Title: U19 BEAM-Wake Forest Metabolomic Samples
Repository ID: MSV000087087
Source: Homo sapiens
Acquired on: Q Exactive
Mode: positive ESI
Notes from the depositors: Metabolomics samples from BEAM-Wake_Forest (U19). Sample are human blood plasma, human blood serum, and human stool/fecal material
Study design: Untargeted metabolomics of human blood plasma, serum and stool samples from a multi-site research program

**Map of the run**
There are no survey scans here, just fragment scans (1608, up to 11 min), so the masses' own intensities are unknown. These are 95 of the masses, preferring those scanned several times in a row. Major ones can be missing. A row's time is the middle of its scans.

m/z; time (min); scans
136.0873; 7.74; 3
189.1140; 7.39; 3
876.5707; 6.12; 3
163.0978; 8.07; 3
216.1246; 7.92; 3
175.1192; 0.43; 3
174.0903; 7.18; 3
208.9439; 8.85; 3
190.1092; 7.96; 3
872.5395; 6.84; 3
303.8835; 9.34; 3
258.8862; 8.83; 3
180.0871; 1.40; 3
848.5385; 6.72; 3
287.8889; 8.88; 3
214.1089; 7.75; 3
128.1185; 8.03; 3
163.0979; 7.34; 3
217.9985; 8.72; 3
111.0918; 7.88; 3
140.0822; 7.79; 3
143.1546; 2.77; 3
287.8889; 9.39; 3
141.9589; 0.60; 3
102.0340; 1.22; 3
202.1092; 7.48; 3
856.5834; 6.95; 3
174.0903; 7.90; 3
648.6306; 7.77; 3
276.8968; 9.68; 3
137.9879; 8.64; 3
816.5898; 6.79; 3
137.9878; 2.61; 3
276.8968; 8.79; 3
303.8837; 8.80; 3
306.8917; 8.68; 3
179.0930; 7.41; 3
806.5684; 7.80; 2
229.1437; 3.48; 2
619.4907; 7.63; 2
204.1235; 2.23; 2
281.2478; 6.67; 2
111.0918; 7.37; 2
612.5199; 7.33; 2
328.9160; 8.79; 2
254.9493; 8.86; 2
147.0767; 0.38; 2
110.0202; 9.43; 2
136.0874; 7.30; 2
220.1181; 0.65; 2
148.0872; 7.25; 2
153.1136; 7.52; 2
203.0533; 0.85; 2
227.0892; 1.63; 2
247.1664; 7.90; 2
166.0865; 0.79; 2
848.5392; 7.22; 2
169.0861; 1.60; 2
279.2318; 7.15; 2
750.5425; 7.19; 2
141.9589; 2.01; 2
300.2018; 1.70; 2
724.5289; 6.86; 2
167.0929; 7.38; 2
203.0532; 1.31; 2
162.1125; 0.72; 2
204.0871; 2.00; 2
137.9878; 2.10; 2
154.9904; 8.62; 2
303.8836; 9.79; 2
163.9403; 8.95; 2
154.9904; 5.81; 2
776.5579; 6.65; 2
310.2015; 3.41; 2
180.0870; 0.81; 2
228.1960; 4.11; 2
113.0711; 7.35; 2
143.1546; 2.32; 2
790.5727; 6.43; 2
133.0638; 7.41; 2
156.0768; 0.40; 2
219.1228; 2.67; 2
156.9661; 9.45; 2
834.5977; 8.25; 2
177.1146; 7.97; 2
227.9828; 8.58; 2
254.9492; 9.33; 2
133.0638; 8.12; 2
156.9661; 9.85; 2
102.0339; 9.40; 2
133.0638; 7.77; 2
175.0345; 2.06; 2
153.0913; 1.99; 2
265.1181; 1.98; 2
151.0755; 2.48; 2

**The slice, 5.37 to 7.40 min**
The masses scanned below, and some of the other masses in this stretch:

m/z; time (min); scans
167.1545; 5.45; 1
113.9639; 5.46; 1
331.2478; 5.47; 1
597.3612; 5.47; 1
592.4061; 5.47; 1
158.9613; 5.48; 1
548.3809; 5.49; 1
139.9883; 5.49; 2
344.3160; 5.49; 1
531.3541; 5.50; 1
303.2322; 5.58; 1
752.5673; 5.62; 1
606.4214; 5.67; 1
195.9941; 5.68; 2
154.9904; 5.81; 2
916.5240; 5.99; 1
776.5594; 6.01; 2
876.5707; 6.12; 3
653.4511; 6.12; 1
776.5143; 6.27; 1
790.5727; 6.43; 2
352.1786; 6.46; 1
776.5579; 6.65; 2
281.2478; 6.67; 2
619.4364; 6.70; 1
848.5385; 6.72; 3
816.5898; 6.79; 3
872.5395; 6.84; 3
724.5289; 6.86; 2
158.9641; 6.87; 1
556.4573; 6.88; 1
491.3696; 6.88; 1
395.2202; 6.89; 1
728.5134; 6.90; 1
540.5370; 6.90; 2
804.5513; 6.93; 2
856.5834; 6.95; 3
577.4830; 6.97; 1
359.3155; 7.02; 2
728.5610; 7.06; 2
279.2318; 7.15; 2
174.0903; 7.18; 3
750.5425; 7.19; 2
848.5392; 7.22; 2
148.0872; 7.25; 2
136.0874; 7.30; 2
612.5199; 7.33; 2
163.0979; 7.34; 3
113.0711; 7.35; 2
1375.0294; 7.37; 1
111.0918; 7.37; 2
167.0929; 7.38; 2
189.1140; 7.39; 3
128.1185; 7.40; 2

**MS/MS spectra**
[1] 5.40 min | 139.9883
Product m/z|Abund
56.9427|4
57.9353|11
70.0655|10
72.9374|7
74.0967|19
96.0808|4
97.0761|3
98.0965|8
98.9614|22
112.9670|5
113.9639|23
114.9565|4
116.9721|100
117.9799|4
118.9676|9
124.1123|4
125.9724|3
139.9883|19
Reads as inorganic or metal-containing ion.

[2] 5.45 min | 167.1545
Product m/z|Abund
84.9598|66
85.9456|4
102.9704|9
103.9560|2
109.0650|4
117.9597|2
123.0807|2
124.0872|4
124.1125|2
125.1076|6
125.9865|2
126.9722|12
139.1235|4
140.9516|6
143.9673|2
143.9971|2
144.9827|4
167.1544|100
Best ion formula, uncertain: C10H19N2+. The call may need more than this one scan.

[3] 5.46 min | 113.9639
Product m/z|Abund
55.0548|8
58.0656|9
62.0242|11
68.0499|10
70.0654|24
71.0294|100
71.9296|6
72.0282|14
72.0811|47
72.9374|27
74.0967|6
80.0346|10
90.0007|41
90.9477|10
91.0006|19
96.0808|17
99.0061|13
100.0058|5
Formula: undetermined. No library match.

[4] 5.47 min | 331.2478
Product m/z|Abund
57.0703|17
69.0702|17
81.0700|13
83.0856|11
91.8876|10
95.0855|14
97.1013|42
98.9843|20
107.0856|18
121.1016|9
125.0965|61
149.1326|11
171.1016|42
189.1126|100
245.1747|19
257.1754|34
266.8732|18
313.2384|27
Tentatively 1-O-butyl 12-O-(2-hydroxyethyl) dodecanedioate, CCCCOC(=O)CCCCCCCCCCC(=O)OCCO or a related isomer (C18H34O5, [M+H]+).
Peak formulas, by exact mass:
m/z 57.0703 C4H9+
m/z 69.0702 C5H9+
m/z 81.0700 C6H9+
m/z 83.0856 C6H11+
m/z 95.0855 C7H11+
m/z 97.1013 C7H13+
m/z 107.0856 C8H11+
m/z 121.1016 C9H13+
m/z 125.0965 C8H13O+
m/z 149.1326 C11H17+
m/z 171.1016 C9H15O3+
m/z 189.1126 C9H17O4+
m/z 245.1747 C13H25O4+
m/z 257.1754 C14H25O4+
m/z 313.2384 C18H33O4+

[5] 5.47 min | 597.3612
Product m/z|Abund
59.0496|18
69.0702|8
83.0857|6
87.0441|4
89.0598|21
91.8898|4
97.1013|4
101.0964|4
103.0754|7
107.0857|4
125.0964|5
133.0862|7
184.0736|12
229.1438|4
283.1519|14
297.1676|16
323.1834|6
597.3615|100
By mass alone: 133.0862 C6H13O3+, 125.0964 C8H13O+, 107.0857 C8H11+, 103.0754 C5H11O2+, 101.0964 C6H13O+, 97.1013 C7H13+, 89.0598 C4H9O2+, 87.0441 C4H7O2+, 83.0857 C6H11+, 69.0702 C5H9+, 59.0496 C3H7O+. Formula candidates: C30H54NaO10+ 0.08. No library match.

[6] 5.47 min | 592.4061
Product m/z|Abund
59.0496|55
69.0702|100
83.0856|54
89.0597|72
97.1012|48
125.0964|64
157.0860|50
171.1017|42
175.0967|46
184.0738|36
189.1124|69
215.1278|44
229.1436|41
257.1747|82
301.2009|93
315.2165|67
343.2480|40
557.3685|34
Mass differences fit H2O + NH3 to 557.3685. Formula candidates: C30H58NO10+ 0.79. Under C30H58NO10+: fragments: 557.3685 C30H53O9+, 343.2480 C19H35O5+, 315.2165 C17H31O5+, 301.2009 C16H29O5+, 257.1747 C14H25O4+, 229.1436 C12H21O4+, 215.1278 C11H19O4+, 189.1124 C9H17O4+, 175.0967 C8H15O4+, 171.1017 C9H15O3+, 157.0860 C8H13O3+, 125.0964 C8H13O+, 97.1012 C7H13+, 89.0597 C4H9O2+, 83.0856 C6H11+, 69.0702 C5H9+, 59.0496 C3H7O+. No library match.

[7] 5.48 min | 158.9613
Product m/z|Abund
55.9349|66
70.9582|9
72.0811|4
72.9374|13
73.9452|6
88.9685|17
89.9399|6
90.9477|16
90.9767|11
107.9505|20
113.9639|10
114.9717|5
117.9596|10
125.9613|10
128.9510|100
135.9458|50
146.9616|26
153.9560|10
Reads as salt cluster ion.

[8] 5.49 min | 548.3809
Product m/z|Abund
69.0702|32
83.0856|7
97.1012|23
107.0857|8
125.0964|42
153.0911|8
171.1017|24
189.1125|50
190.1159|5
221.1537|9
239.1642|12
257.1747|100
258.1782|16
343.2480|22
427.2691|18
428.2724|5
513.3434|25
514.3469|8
C28H54NO9+; most likely C28H50O9 as [M+NH4]+. No structure assigned.
Peak formulas, by exact mass:
m/z 69.0702 C5H9+
m/z 83.0856 C6H11+
m/z 97.1012 C7H13+
m/z 107.0857 C8H11+
m/z 125.0964 C8H13O+
m/z 153.0911 C9H13O2+
m/z 171.1017 C9H15O3+
m/z 189.1125 C9H17O4+
m/z 221.1537 C14H21O2+
m/z 239.1642 C14H23O3+
m/z 257.1747 C14H25O4+
m/z 343.2480 C19H35O5+
m/z 513.3434 C28H49O8+

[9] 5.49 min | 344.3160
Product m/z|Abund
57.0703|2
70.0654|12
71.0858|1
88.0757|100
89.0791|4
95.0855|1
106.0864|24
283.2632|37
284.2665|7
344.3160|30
Tentatively N,N-bis(2-hydroxyethyl)hexadecanamide, CCCCCCCCCCCCCCCC(=O)N(CCO)CCO or a related isomer (C20H41NO3, [M+H]+).
Peak formulas, by exact mass:
m/z 70.0654 C4H8N+
m/z 88.0757 C4H10NO+
m/z 106.0864 C4H12NO2+
m/z 283.2632 C18H35O2+
m/z 344.3160 C20H42NO3+ precursor

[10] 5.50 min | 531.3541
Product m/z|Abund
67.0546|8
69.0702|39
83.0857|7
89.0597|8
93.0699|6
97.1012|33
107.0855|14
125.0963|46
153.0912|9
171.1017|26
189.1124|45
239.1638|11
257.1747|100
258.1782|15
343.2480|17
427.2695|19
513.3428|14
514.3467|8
Elutes with scan 8, and the two masses fit one molecule, C28H50O9, as [M+NH4]+ there and [M+H]+ here. The ion is then C28H51O9+.
Possible structures for C28H50O9 [M+H]+ (probability):
CC(C)(CO)COC(=O)CCCCCCCC(=O)OCC(C)(C)COC(=O)CCCCCCCC(=O)O (in silico) 10%
something else 90%
Peak formulas, by exact mass:
m/z 67.0546 C5H7+
m/z 69.0702 C5H9+
m/z 83.0857 C6H11+
m/z 89.0597 C4H9O2+
m/z 93.0699 C7H9+
m/z 97.1012 C7H13+
m/z 107.0855 C8H11+
m/z 125.0963 C8H13O+
m/z 153.0912 C9H13O2+
m/z 171.1017 C9H15O3+
m/z 189.1124 C9H17O4+
m/z 239.1638 C14H23O3+
m/z 257.1747 C14H25O4+
m/z 343.2480 C19H35O5+
m/z 427.2695 C23H39O7+
m/z 513.3428 C28H49O8+

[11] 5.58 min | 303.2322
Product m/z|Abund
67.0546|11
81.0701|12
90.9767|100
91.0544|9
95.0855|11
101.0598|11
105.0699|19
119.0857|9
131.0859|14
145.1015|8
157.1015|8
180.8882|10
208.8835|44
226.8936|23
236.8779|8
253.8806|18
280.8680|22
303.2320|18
Best ion formula, uncertain: C20H31O2+. Some main peaks are unassigned, so the spectrum may be mixed.

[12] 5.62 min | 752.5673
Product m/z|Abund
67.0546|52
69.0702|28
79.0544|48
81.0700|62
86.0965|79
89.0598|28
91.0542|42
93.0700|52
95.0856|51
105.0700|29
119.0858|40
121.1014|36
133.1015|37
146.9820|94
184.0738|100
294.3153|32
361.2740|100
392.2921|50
By mass alone: 133.1015 C10H13+, 121.1014 C9H13+, 119.0858 C9H11+, 105.0700 C8H9+, 95.0856 C7H11+, 93.0700 C7H9+, 91.0542 C7H7+, 89.0598 C4H9O2+, 86.0965 C5H12N+, 81.0700 C6H9+, 79.0544 C6H7+, 69.0702 C5H9+, 67.0546 C5H7+. Formula: undetermined. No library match.

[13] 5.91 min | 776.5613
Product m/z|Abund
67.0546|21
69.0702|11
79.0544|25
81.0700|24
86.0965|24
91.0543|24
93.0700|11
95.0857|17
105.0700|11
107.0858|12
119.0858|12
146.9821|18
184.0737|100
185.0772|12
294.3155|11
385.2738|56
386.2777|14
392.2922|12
Composition C45H79NO7P+; not identified further. Likely class: Glycerophospholipids.
Peak formulas, by exact mass:
m/z 67.0546 C5H7+
m/z 69.0702 C5H9+
m/z 79.0544 C6H7+
m/z 81.0700 C6H9+
m/z 86.0965 C5H12N+
m/z 91.0543 C7H7+
m/z 93.0700 C7H9+
m/z 95.0857 C7H11+
m/z 105.0700 C8H9+
m/z 107.0858 C8H11+
m/z 119.0858 C9H11+
m/z 184.0737 C5H15NO4P+
m/z 294.3155 C20H40N+
m/z 385.2738 C25H37O3+
m/z 392.2922 C20H43NO4P+

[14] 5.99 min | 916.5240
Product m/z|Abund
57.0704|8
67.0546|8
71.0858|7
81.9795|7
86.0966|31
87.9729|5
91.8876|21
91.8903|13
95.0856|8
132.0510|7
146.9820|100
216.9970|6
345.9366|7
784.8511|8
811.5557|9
By mass alone: 95.0856 C7H11+, 86.0966 C5H12N+, 71.0858 C5H11+, 67.0546 C5H7+, 57.0704 C4H9+. Formula: undetermined. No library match.

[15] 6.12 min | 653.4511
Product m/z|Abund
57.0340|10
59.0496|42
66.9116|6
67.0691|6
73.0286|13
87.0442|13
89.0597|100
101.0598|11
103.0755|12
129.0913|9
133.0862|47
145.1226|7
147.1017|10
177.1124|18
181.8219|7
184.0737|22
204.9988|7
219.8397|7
By mass alone: 147.1017 C7H15O3+, 145.1226 C8H17O2+, 133.0862 C6H13O3+, 129.0913 C7H13O2+, 103.0755 C5H11O2+, 101.0598 C5H9O2+, 89.0597 C4H9O2+, 87.0442 C4H7O2+, 73.0286 C3H5O2+, 59.0496 C3H7O+, 57.0340 C3H5O+. Formula: undetermined. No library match.

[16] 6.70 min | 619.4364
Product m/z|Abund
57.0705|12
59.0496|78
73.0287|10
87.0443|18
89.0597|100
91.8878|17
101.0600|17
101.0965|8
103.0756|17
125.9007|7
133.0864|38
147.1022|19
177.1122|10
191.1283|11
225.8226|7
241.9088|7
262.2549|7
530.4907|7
By mass alone: 147.1022 C7H15O3+, 133.0864 C6H13O3+, 103.0756 C5H11O2+, 101.0965 C6H13O+, 101.0600 C5H9O2+, 89.0597 C4H9O2+, 87.0443 C4H7O2+, 73.0287 C3H5O2+, 59.0496 C3H7O+, 57.0705 C4H9+. Formula: undetermined. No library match.

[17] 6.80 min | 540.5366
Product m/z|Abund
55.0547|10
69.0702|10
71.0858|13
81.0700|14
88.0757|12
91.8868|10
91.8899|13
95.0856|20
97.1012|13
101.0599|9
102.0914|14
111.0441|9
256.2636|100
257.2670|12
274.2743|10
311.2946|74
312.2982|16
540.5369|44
Best ion formula, uncertain: C34H70NO3+. This scan alone may not settle the call.
Possible structures for C34H69NO3 [M+H]+ (probability):
2-[dodecyl(2-hydroxyethyl)amino]ethyl octadecanoate, CCCCCCCCCCCCCCCCCC(=O)OCCN(CCO)CCCCCCCCCCCC 11%
something else 89%
Peak formulas, by exact mass:
m/z 55.0547 C4H7+
m/z 69.0702 C5H9+
m/z 71.0858 C5H11+
m/z 81.0700 C6H9+
m/z 88.0757 C4H10NO+
m/z 95.0856 C7H11+
m/z 97.1012 C7H13+
m/z 101.0599 C5H9O2+
m/z 102.0914 C5H12NO+
m/z 111.0441 C6H7O2+
m/z 256.2636 C16H34NO+
m/z 274.2743 C16H36NO2+
m/z 311.2946 C20H39O2+
m/z 540.5369 C34H70NO3+ precursor

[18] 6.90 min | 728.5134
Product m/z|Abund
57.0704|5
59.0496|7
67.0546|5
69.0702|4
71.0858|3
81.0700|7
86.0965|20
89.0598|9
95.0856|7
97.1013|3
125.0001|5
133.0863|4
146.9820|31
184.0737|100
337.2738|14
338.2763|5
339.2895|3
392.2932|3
By mass alone: 95.0856 C7H11+, 89.0598 C4H9O2+, 86.0965 C5H12N+, 81.0700 C6H9+, 67.0546 C5H7+, 59.0496 C3H7O+. Formula: undetermined. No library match.

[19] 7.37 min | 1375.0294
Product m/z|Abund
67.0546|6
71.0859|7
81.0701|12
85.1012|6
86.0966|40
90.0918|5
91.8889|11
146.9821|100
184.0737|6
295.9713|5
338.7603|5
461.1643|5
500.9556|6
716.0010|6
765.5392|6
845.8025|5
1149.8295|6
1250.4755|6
By mass alone: 90.0918 C4H12NO+, 86.0966 C5H12N+, 85.1012 C6H13+, 81.0701 C6H9+, 71.0859 C5H11+, 67.0546 C5H7+. Formula: undetermined. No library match.

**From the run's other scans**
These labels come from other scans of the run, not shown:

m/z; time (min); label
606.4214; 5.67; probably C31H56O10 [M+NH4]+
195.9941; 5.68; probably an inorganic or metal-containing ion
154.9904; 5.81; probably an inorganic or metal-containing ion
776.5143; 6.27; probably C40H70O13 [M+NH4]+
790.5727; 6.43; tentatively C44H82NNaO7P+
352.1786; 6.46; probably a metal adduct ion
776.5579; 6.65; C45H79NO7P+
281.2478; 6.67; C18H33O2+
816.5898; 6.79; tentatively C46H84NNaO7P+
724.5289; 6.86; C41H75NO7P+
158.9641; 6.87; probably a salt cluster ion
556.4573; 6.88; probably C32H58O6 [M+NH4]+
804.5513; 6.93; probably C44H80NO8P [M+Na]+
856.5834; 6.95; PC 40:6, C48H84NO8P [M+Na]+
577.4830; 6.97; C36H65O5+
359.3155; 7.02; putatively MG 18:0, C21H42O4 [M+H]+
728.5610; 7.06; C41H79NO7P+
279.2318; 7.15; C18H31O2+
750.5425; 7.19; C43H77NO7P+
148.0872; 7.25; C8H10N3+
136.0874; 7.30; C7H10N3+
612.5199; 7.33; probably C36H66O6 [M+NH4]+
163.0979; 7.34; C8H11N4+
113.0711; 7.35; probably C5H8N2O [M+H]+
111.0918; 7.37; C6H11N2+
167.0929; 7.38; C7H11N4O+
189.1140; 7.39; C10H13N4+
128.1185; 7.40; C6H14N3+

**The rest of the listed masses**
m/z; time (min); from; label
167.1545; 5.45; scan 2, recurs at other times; tentatively C10H19N2+ (perhaps background, or a peak's tail)
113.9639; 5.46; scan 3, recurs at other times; unknown (perhaps background, or a peak's tail)
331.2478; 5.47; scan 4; tentatively 1-O-butyl 12-O-(2-hydroxyethyl) dodecanedioate or an isomer, C18H34O5 [M+H]+
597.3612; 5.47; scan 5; unknown
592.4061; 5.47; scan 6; unknown
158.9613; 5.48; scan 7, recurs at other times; probably a salt cluster ion (perhaps background, or a peak's tail)
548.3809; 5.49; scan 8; probably C28H50O9 [M+NH4]+
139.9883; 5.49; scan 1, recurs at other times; probably an inorganic or metal-containing ion (perhaps background, or a peak's tail)
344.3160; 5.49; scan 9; tentatively N,N-bis(2-hydroxyethyl)hexadecanamide or an isomer, C20H41NO3 [M+H]+, usually a lab contaminant
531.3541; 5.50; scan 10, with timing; probably [M+H]+ of the molecule that gives 548.3809 (C28H50O9)
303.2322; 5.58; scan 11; tentatively C20H31O2+ (the spectrum may be mixed)
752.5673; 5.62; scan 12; unknown
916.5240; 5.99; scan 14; unknown
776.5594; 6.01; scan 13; C45H79NO7P+
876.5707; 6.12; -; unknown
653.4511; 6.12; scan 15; unknown
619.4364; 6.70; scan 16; unknown
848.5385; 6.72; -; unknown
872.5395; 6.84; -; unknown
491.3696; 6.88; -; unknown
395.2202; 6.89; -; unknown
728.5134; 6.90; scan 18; unknown
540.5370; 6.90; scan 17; tentatively C34H70NO3+
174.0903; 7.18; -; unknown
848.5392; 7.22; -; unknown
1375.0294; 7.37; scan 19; unknown

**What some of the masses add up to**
- At 5.49 min, 2 masses probably come from one molecule, C28H50O9: 548.3809 [M+NH4]+ and 531.3541 [M+H]+.